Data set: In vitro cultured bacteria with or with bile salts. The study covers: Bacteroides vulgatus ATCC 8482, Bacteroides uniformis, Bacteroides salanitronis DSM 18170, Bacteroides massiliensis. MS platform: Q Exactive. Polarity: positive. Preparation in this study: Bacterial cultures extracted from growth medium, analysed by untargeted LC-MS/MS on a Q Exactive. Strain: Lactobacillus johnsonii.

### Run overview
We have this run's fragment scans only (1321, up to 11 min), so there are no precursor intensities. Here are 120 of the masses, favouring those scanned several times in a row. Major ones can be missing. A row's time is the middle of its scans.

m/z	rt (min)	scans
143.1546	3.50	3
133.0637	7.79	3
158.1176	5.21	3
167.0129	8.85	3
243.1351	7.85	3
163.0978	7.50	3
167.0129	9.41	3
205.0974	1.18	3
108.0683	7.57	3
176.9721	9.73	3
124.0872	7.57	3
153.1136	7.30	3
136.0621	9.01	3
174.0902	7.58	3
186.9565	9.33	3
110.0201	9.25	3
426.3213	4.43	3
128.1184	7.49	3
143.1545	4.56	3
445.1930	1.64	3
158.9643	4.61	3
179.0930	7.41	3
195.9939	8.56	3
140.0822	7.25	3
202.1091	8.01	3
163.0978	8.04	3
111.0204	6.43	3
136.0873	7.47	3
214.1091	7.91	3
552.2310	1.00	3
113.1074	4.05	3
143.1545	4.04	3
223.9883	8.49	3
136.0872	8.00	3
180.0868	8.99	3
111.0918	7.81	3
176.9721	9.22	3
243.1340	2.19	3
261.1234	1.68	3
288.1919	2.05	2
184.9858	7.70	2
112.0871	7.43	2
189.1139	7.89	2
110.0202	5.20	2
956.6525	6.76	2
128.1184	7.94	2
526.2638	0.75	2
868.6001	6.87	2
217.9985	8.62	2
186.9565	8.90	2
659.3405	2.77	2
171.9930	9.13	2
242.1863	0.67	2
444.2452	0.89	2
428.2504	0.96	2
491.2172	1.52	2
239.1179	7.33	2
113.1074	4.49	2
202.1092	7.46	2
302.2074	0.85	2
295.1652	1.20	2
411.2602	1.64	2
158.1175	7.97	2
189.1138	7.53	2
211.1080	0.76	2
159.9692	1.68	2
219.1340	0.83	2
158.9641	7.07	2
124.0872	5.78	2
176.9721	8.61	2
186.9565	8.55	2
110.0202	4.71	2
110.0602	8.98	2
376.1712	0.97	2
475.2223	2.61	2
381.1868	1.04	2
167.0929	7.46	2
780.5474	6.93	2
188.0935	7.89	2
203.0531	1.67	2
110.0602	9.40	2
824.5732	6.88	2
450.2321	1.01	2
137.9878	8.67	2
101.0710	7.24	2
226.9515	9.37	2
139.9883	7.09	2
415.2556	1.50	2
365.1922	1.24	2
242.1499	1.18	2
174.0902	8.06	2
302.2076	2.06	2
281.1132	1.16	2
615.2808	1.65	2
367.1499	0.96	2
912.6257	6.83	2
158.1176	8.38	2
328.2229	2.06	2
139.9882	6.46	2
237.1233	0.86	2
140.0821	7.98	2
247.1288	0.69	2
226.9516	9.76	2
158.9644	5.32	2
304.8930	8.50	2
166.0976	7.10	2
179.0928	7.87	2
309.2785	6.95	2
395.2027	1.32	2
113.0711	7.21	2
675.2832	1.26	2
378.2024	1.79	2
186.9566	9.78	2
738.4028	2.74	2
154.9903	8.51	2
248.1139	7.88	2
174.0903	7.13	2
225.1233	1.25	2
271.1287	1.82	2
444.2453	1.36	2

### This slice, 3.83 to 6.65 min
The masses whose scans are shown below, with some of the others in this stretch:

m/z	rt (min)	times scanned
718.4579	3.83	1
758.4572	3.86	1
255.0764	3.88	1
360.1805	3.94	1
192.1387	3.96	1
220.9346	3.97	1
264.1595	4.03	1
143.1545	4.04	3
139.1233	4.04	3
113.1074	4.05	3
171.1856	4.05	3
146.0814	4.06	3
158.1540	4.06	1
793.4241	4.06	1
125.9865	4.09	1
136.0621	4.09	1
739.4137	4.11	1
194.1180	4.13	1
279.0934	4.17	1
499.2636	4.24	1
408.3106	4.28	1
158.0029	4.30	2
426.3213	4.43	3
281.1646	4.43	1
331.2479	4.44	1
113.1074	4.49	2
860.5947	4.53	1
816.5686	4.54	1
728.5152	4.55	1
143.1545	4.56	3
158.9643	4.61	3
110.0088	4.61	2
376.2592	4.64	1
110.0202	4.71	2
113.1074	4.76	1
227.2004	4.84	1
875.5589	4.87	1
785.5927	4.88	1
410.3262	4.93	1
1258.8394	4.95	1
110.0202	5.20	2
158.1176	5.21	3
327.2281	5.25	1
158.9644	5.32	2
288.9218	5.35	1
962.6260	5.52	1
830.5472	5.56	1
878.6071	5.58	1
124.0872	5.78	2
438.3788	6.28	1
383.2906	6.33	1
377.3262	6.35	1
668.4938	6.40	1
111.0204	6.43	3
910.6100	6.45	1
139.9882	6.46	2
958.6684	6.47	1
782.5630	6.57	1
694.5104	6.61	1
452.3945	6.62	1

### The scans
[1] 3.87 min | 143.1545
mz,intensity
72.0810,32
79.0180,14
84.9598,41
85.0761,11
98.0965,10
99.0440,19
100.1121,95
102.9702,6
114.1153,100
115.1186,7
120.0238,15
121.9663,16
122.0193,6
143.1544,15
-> C8H19N2+; most likely C8H18N2 as [M+H]+. No structure assigned.
Peak assignments:
- 143.1544 = C8H19N2+ precursor
- 100.1121 = C6H14N+ (C2H5N lost)
- 98.0965 = C6H12N+ (C2H7N lost)
- 85.0761 = C4H9N2+ (C4H10 lost)
- 72.0810 = C4H10N+ (C4H9N lost)

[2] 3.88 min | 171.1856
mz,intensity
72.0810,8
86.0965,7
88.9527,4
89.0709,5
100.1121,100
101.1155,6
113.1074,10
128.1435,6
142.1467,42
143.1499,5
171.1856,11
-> C10H23N2+; most likely C10H22N2 as [M+H]+. No structure assigned.
Peak assignments:
- 171.1856 = C10H23N2+ precursor
- 128.1435 = C8H18N+ (C2H5N lost)
- 113.1074 = C6H13N2+ (C4H10 lost)
- 100.1121 = C6H14N+ (C4H9N lost)
- 86.0965 = C5H12N+ (C5H11N lost)
- 72.0810 = C4H10N+ (C6H13N lost)
Structure candidates for C10H22N2 [M+H]+, most likely first:
- N,N,N',N'-tetraethylethene-1,2-diamine, CCN(C=CN(CC)CC)CC: 17%
- none of these: 83%

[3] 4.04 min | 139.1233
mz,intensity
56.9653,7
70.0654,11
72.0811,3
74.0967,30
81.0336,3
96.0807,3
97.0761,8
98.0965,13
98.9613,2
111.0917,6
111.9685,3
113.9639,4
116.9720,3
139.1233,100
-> Tentative composition C8H15N2+. The call may need more than this one scan.
Peak assignments:
- 139.1233 = C8H15N2+ precursor
- 111.0917 = C6H11N2+ (C2H4 lost)
- 98.0965 = C6H12N+ (C2H3N lost)
- 97.0761 = C5H9N2+ (C3H6 lost)
- 96.0807 = C6H10N+ (C2H5N lost)
- 74.0967 = C4H12N+ (C4H3N lost)
- 72.0811 = C4H10N+ (C4H5N lost)
- 70.0654 = C4H8N+ (C4H7N lost)

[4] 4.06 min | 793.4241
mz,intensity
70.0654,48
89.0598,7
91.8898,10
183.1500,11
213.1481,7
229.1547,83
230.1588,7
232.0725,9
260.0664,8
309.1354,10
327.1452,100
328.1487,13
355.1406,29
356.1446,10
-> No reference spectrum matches. No formula scored well. Fragments with one fitting formula: 89.0598 C4H9O2+, 70.0654 C4H8N+. Often a marker: 70.0654 (proline immonium); isomers are possible.

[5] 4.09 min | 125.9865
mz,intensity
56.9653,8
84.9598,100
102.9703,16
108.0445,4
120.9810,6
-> Reads as calcium adduct ion (CaC3H4NO2+).

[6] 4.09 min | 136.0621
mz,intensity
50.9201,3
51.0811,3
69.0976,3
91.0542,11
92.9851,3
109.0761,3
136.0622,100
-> Tentative composition C5H6N5+. This scan alone may not settle the call.

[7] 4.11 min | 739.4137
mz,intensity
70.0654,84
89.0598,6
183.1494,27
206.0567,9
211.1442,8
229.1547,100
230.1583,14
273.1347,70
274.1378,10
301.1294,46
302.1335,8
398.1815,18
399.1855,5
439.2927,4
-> C37H55N8O8+; most likely C37H54N8O8 as [M+H]+. No structure assigned.
Peak assignments:
- 273.1347 = C14H17N4O2+
- 229.1547 = C11H21N2O3+
- 211.1442 = C11H19N2O2+
- 206.0567 = C9H8N3O3+
- 183.1494 = C10H19N2O+
- 70.0654 = C4H8N+

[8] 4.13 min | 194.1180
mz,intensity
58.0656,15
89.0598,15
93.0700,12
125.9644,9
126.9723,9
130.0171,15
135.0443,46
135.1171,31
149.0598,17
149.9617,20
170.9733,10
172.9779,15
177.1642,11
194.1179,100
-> C11H16NO2+; most likely C11H15NO2 as [M+H]+. No structure assigned. This scan alone may not settle the call.
Peak assignments:
- 194.1179 = C11H16NO2+ precursor
- 149.0598 = C9H9O2+ (C2H7N lost)
- 135.1171 = C10H15+ (CHNO2 lost)
- 135.0443 = C8H7O2+ (C3H9N lost)
- 93.0700 = C7H9+
- 58.0656 = C3H8N+

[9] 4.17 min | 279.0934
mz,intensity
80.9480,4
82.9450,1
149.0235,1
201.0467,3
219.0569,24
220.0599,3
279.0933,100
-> Tentative composition C18H16OP+.

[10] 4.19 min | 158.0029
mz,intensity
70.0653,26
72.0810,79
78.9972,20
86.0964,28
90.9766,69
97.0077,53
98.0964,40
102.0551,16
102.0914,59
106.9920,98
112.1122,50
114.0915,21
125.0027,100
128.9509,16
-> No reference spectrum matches. No formula scored well.

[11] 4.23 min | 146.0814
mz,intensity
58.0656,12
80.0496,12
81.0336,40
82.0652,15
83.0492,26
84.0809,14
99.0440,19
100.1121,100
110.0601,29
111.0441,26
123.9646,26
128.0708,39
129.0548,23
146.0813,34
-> C6H12NO3+; most likely C6H11NO3 as [M+H]+. No structure assigned.
Peak assignments:
- 146.0813 = C6H12NO3+ precursor
- 129.0548 = C6H9O3+ (NH3 lost)
- 128.0708 = C6H10NO2+ (H2O lost)
- 111.0441 = C6H7O2+ (H2O + NH3 lost)
- 110.0601 = C6H8NO+ (2 H2O lost)
- 99.0440 = C5H7O2+ (CH5NO lost)
- 84.0809 = C5H10N+ (CH2O3 lost)
- 83.0492 = C5H7O+ (CH5NO2 lost)
- 82.0652 = C5H8N+ (CH2O2 + H2O lost)
- 81.0336 = C5H5O+
- 80.0496 = C5H6N+
- 58.0656 = C3H8N+ (C3H4O3 lost)

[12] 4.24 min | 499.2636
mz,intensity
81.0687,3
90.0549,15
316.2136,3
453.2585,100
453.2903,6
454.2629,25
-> C26H33F2N6O2+ fits the precursor's mass; [M+H]+ of C26H32F2N6O2. Structure not assigned.
Peak assignments:
- 453.2585 = C25H31F2N6+ (CH2O2 lost)
- 90.0549 = C3H8NO2+

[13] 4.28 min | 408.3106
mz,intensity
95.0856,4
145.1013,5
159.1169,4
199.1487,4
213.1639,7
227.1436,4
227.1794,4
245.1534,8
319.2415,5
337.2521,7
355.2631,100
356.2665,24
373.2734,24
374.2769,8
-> Tentatively 7alpha-hydroxy-3-oxo-5beta-cholan-24-oate, CC(CCC(=O)O)C1CCC2C3C(O)CC4CC(=O)CCC4(C)C3CCC12C or a related isomer (C24H38O4, [M+NH4]+).
Peak assignments:
- 373.2734 = C24H37O3+ (H2O + NH3 lost)
- 355.2631 = C24H35O2+ (2 H2O + NH3 lost)
- 337.2521 = C24H33O+
- 319.2415 = C24H31+
- 213.1639 = C16H21+
- 159.1169 = C12H15+
- 145.1013 = C11H13+

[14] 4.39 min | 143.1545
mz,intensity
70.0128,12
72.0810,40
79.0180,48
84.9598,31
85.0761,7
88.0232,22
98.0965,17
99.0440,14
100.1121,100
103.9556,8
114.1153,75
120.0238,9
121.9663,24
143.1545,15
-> C8H19N2+; most likely C8H18N2 as [M+H]+. No structure assigned.
Peak assignments:
- 143.1545 = C8H19N2+ precursor
- 100.1121 = C6H14N+ (C2H5N lost)
- 98.0965 = C6H12N+ (C2H7N lost)
- 85.0761 = C4H9N2+ (C4H10 lost)
- 72.0810 = C4H10N+ (C4H9N lost)

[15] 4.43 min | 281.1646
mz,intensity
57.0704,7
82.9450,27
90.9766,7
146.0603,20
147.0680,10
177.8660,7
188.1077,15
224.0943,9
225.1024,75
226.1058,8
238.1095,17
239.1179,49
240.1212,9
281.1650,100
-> Tentative composition C18H21N2O+.
Peak assignments:
- 281.1650 = C18H21N2O+ precursor
- 239.1179 = C15H15N2O+ (C3H6 lost)
- 238.1095 = C15H14N2O+•
- 225.1024 = C14H13N2O+ (C4H8 lost)
- 224.0943 = C14H12N2O+•
- 188.1077 = C12H14NO+ (C6H7N lost)
- 147.0680 = C9H9NO+•
- 146.0603 = C9H8NO+
- 57.0704 = C4H9+

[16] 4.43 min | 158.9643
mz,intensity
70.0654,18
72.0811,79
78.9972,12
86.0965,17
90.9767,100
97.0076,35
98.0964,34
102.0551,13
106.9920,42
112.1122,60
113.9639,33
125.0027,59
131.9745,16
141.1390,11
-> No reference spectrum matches. No formula scored well. Mass differences fit HPO3 to 78.9972.

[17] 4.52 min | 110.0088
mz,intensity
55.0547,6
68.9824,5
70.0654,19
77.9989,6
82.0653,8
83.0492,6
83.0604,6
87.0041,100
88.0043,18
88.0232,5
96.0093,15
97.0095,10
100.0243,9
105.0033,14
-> Reads as magnesium adduct ion (MgC3H4NO2+).

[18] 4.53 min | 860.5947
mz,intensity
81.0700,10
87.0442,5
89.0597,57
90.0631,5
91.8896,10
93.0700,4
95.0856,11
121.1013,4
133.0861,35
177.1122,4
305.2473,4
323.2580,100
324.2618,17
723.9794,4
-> Tentative composition C42H86NO16+. The call may need more than this one scan.
Peak assignments:
- 323.2580 = C20H35O3+
- 177.1122 = C8H17O4+
- 133.0861 = C6H13O3+
- 95.0856 = C7H11+
- 89.0597 = C4H9O2+
- 87.0442 = C4H7O2+
- 81.0700 = C6H9+

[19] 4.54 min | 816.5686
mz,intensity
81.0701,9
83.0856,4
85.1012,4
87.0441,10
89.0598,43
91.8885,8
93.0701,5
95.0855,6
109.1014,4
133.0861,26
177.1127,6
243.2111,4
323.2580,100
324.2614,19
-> Tentative composition C40H82NO15+. The call may need more than this one scan.
Peak assignments:
- 323.2580 = C20H35O3+
- 243.2111 = C18H27+
- 177.1127 = C8H17O4+
- 133.0861 = C6H13O3+
- 109.1014 = C8H13+
- 95.0855 = C7H11+
- 93.0701 = C7H9+
- 89.0598 = C4H9O2+
- 87.0441 = C4H7O2+
- 85.1012 = C6H13+
- 83.0856 = C6H11+
- 81.0701 = C6H9+
Structure candidates for C40H78O15 [M+NH4]+, most likely first:
- CCCCCCCC(=O)OCCOCCOCCOCCOCCOCCOCCOCCOCCOCCOCCOCCOC(=O)CCCCCCC: 27%
- CCCCCCCCCC(=O)OCCOCCOCCOCCOCCOCCOCCOCCOCCOCCOCCOCCOC(=O)CCCCC: 7%
- CCCCC(CC)C(=O)OCCOCCOCCOCCOCCOCCOCCOCCOCCOCCOCCOCCOC(=O)C(CC)CCCC: 7%
- CCCCCCCC(=O)OCCOCCOCCOCCOCCOCCOCCOCCOCCOCCOCCOCCOC(=O)C(CC)CCCC: 6%
- none of these: 53%

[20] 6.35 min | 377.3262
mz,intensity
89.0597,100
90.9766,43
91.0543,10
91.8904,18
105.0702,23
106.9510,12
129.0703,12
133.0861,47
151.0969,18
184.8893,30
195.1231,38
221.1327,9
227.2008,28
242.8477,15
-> C21H45O5+; most likely C21H44O5 as [M+H]+. No structure assigned.
Peak assignments:
- 195.1231 = C8H19O5+
- 151.0969 = C6H15O4+
- 105.0702 = C8H9+
- 91.0543 = C7H7+
Structure candidates for C21H44O5 [M+H]+, most likely first:
- 2-[2-[2-(2-tridecoxyethoxy)ethoxy]ethoxy]ethanol, CCCCCCCCCCCCCOCCOCCOCCOCCO: 46%
- 2-[2-[2-[2-(11-methyldodecoxy)ethoxy]ethoxy]ethoxy]ethanol, CC(C)CCCCCCCCCCOCCOCCOCCOCCO: 3%
- none of these: 51%

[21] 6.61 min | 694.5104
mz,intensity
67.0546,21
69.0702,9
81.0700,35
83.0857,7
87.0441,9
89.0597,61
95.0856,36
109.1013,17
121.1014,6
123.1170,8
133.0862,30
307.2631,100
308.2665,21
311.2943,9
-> C36H72NO11+; most likely C36H68O11 as [M+NH4]+. No structure assigned.
Peak assignments:
- 311.2943 = C20H39O2+
- 307.2631 = C20H35O2+
- 133.0862 = C6H13O3+
- 123.1170 = C9H15+
- 121.1014 = C9H13+
- 109.1013 = C8H13+
- 95.0856 = C7H11+
- 89.0597 = C4H9O2+
- 87.0441 = C4H7O2+
- 83.0857 = C6H11+
- 81.0700 = C6H9+
- 69.0702 = C5H9+
- 67.0546 = C5H7+
Structure candidates for C36H68O11 [M+NH4]+, most likely first:
- CCCCCC=CCC=CCCCCCCCC(=O)OCCOCCOCCOCCOCCOCCOCCOCCOCCO (in silico): 22%
- none of these: 78%

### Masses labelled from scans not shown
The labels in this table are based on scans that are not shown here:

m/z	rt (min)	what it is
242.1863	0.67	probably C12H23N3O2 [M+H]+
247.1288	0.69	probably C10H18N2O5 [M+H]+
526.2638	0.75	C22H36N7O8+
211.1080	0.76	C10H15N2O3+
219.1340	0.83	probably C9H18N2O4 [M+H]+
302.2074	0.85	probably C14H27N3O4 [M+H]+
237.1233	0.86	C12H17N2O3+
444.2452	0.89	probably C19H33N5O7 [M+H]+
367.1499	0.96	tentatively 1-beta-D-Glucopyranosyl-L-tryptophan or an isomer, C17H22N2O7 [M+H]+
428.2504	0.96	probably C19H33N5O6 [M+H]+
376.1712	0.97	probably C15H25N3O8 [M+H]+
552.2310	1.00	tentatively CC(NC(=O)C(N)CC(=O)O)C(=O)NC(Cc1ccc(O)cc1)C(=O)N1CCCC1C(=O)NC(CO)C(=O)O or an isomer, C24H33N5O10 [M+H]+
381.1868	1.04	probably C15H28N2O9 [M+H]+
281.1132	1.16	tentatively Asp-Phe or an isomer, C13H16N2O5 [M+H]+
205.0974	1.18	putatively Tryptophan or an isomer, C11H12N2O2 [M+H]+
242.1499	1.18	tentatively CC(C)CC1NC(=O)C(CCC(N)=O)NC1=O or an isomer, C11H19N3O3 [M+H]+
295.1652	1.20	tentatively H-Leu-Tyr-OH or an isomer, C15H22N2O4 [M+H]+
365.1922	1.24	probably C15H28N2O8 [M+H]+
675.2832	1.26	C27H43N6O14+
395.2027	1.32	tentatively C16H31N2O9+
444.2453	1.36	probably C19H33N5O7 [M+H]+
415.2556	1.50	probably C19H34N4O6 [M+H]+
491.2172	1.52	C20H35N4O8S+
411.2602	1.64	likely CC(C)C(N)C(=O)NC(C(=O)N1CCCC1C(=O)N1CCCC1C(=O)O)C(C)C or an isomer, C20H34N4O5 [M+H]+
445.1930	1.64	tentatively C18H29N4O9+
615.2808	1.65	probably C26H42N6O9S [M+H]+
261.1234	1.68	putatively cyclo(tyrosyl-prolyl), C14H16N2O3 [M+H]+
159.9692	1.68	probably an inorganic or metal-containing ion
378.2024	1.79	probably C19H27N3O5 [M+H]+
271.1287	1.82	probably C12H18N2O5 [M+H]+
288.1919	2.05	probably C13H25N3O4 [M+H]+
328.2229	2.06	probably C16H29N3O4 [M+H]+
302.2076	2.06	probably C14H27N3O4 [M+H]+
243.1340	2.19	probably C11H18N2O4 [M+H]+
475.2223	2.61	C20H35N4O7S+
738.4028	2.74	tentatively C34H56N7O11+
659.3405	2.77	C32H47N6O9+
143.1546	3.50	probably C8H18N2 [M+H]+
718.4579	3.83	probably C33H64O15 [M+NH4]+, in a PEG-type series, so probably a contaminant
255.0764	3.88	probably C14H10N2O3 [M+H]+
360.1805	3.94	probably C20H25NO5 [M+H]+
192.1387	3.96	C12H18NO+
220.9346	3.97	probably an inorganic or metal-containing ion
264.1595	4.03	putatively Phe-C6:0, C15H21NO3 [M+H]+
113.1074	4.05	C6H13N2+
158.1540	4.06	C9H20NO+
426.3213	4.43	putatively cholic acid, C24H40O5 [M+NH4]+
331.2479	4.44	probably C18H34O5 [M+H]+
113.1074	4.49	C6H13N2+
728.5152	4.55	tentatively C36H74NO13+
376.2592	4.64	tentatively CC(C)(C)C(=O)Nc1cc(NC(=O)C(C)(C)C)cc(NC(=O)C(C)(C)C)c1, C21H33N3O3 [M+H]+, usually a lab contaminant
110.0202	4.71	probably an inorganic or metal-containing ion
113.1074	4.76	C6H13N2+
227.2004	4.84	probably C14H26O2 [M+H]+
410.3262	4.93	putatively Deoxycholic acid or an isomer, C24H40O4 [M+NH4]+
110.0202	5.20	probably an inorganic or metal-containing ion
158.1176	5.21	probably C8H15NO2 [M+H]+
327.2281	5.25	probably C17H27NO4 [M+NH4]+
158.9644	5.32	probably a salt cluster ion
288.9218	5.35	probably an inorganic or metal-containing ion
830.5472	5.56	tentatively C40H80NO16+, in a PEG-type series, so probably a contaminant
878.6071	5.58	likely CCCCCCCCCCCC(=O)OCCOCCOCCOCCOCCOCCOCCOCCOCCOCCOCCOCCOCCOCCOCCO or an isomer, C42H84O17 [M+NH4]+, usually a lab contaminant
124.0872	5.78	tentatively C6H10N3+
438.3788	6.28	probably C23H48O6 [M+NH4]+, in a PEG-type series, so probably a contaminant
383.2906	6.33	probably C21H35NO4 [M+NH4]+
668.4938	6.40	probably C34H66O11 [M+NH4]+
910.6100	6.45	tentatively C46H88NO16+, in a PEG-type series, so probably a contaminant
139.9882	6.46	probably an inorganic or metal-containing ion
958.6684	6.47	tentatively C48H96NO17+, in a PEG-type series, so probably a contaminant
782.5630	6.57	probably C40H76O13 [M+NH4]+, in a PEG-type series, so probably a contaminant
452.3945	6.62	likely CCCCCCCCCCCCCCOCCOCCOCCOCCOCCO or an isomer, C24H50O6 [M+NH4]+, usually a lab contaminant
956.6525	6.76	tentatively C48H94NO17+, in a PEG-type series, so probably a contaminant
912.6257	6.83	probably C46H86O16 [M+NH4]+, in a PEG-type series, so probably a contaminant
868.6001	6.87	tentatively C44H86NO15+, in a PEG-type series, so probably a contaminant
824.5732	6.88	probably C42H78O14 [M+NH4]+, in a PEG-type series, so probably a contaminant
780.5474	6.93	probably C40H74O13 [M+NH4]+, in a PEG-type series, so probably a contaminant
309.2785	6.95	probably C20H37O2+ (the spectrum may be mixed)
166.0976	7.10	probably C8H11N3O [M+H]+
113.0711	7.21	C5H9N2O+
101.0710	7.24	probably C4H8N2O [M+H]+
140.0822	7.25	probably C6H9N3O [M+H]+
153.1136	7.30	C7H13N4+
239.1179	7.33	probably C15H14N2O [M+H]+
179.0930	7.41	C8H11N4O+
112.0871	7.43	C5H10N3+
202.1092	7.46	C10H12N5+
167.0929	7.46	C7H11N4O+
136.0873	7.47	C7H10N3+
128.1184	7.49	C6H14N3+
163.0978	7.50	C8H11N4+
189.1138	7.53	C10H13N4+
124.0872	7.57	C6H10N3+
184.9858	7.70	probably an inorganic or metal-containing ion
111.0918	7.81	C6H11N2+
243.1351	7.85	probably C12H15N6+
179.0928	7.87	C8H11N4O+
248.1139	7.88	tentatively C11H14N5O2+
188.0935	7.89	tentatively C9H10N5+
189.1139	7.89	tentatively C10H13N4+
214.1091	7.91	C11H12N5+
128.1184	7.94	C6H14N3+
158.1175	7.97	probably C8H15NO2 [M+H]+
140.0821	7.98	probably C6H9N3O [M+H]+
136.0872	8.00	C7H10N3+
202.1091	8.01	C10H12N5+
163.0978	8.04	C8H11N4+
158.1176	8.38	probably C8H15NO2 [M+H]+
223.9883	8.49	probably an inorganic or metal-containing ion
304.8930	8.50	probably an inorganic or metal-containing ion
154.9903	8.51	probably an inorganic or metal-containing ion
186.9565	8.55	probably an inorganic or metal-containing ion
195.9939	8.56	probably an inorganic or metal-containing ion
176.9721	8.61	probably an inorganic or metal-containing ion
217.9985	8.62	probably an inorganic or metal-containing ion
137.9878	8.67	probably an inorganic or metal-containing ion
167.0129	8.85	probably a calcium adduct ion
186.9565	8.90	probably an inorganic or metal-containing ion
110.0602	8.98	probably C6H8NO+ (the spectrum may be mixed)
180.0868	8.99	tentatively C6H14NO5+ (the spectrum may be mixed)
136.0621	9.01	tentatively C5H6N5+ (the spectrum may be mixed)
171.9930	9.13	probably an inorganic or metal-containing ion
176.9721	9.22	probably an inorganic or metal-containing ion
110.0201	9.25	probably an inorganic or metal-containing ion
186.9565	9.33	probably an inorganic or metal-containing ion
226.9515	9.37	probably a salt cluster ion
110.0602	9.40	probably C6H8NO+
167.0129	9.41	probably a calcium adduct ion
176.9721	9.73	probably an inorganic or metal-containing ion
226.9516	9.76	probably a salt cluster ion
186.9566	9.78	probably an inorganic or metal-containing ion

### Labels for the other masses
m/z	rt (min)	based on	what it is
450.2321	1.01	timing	probably [M+Na]+ of the molecule that gives 428.2504 (C19H33N5O6)
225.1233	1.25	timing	probably [M+H-NH3]+ of the molecule that gives 242.1499 (tentatively CC(C)CC1NC(=O)C(CCC(N)=O)NC1=O or an isomer)
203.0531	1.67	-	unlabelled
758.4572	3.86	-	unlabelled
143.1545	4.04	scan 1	probably C8H18N2 [M+H]+
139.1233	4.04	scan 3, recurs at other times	tentatively C8H15N2+ (perhaps background, or a peak's tail)
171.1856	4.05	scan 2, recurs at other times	probably C10H22N2 [M+H]+ (perhaps background, or a peak's tail)
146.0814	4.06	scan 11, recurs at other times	probably C6H11NO3 [M+H]+ (perhaps background, or a peak's tail)
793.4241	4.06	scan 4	unlabelled
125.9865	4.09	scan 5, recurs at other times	probably a calcium adduct ion (perhaps background, or a peak's tail)
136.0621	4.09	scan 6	tentatively C5H6N5+
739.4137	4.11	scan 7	probably C37H54N8O8 [M+H]+
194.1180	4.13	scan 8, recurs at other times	probably C11H15NO2 [M+H]+ (perhaps background, or a peak's tail)
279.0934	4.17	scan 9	tentatively C18H16OP+
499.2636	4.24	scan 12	probably C26H32F2N6O2 [M+H]+
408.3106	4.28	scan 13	tentatively 7alpha-hydroxy-3-oxo-5beta-cholan-24-oate or an isomer, C24H38O4 [M+NH4]+
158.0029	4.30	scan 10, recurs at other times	unlabelled (perhaps background, or a peak's tail)
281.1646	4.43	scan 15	tentatively C18H21N2O+
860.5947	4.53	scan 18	tentatively C42H86NO16+
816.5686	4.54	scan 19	tentatively C40H82NO15+
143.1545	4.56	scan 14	probably C8H18N2 [M+H]+
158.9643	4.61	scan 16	unlabelled
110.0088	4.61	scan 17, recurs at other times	probably a magnesium adduct ion (perhaps background, or a peak's tail)
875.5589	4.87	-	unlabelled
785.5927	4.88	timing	probably [2M+H]+ of the molecule that gives 410.3262 (putatively Deoxycholic acid or an isomer)
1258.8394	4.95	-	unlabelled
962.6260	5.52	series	probably a PEG-type polymer or detergent, in a series with steps of C2H4O
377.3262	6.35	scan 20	probably C21H44O5 [M+H]+
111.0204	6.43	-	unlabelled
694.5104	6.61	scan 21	probably C36H68O11 [M+NH4]+, in a PEG-type series, so probably a contaminant
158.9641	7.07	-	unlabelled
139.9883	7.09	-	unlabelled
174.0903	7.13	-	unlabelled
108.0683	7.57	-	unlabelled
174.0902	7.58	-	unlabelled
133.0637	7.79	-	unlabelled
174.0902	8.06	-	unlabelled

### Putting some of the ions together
- At 0.96 min, 2 masses probably come from one molecule, C19H33N5O6: 428.2504 [M+H]+ and 450.2321 [M+Na]+.
- At 1.18 min, 2 masses probably come from one molecule, tentatively CC(C)CC1NC(=O)C(CCC(N)=O)NC1=O or an isomer (C11H19N3O3): 242.1499 [M+H]+ and 225.1233 [M+H-NH3]+.
- At 4.93 min, 2 masses probably come from one molecule, putatively Deoxycholic acid or an isomer (C24H40O4): 410.3262 [M+NH4]+ and 785.5927 [2M+H]+.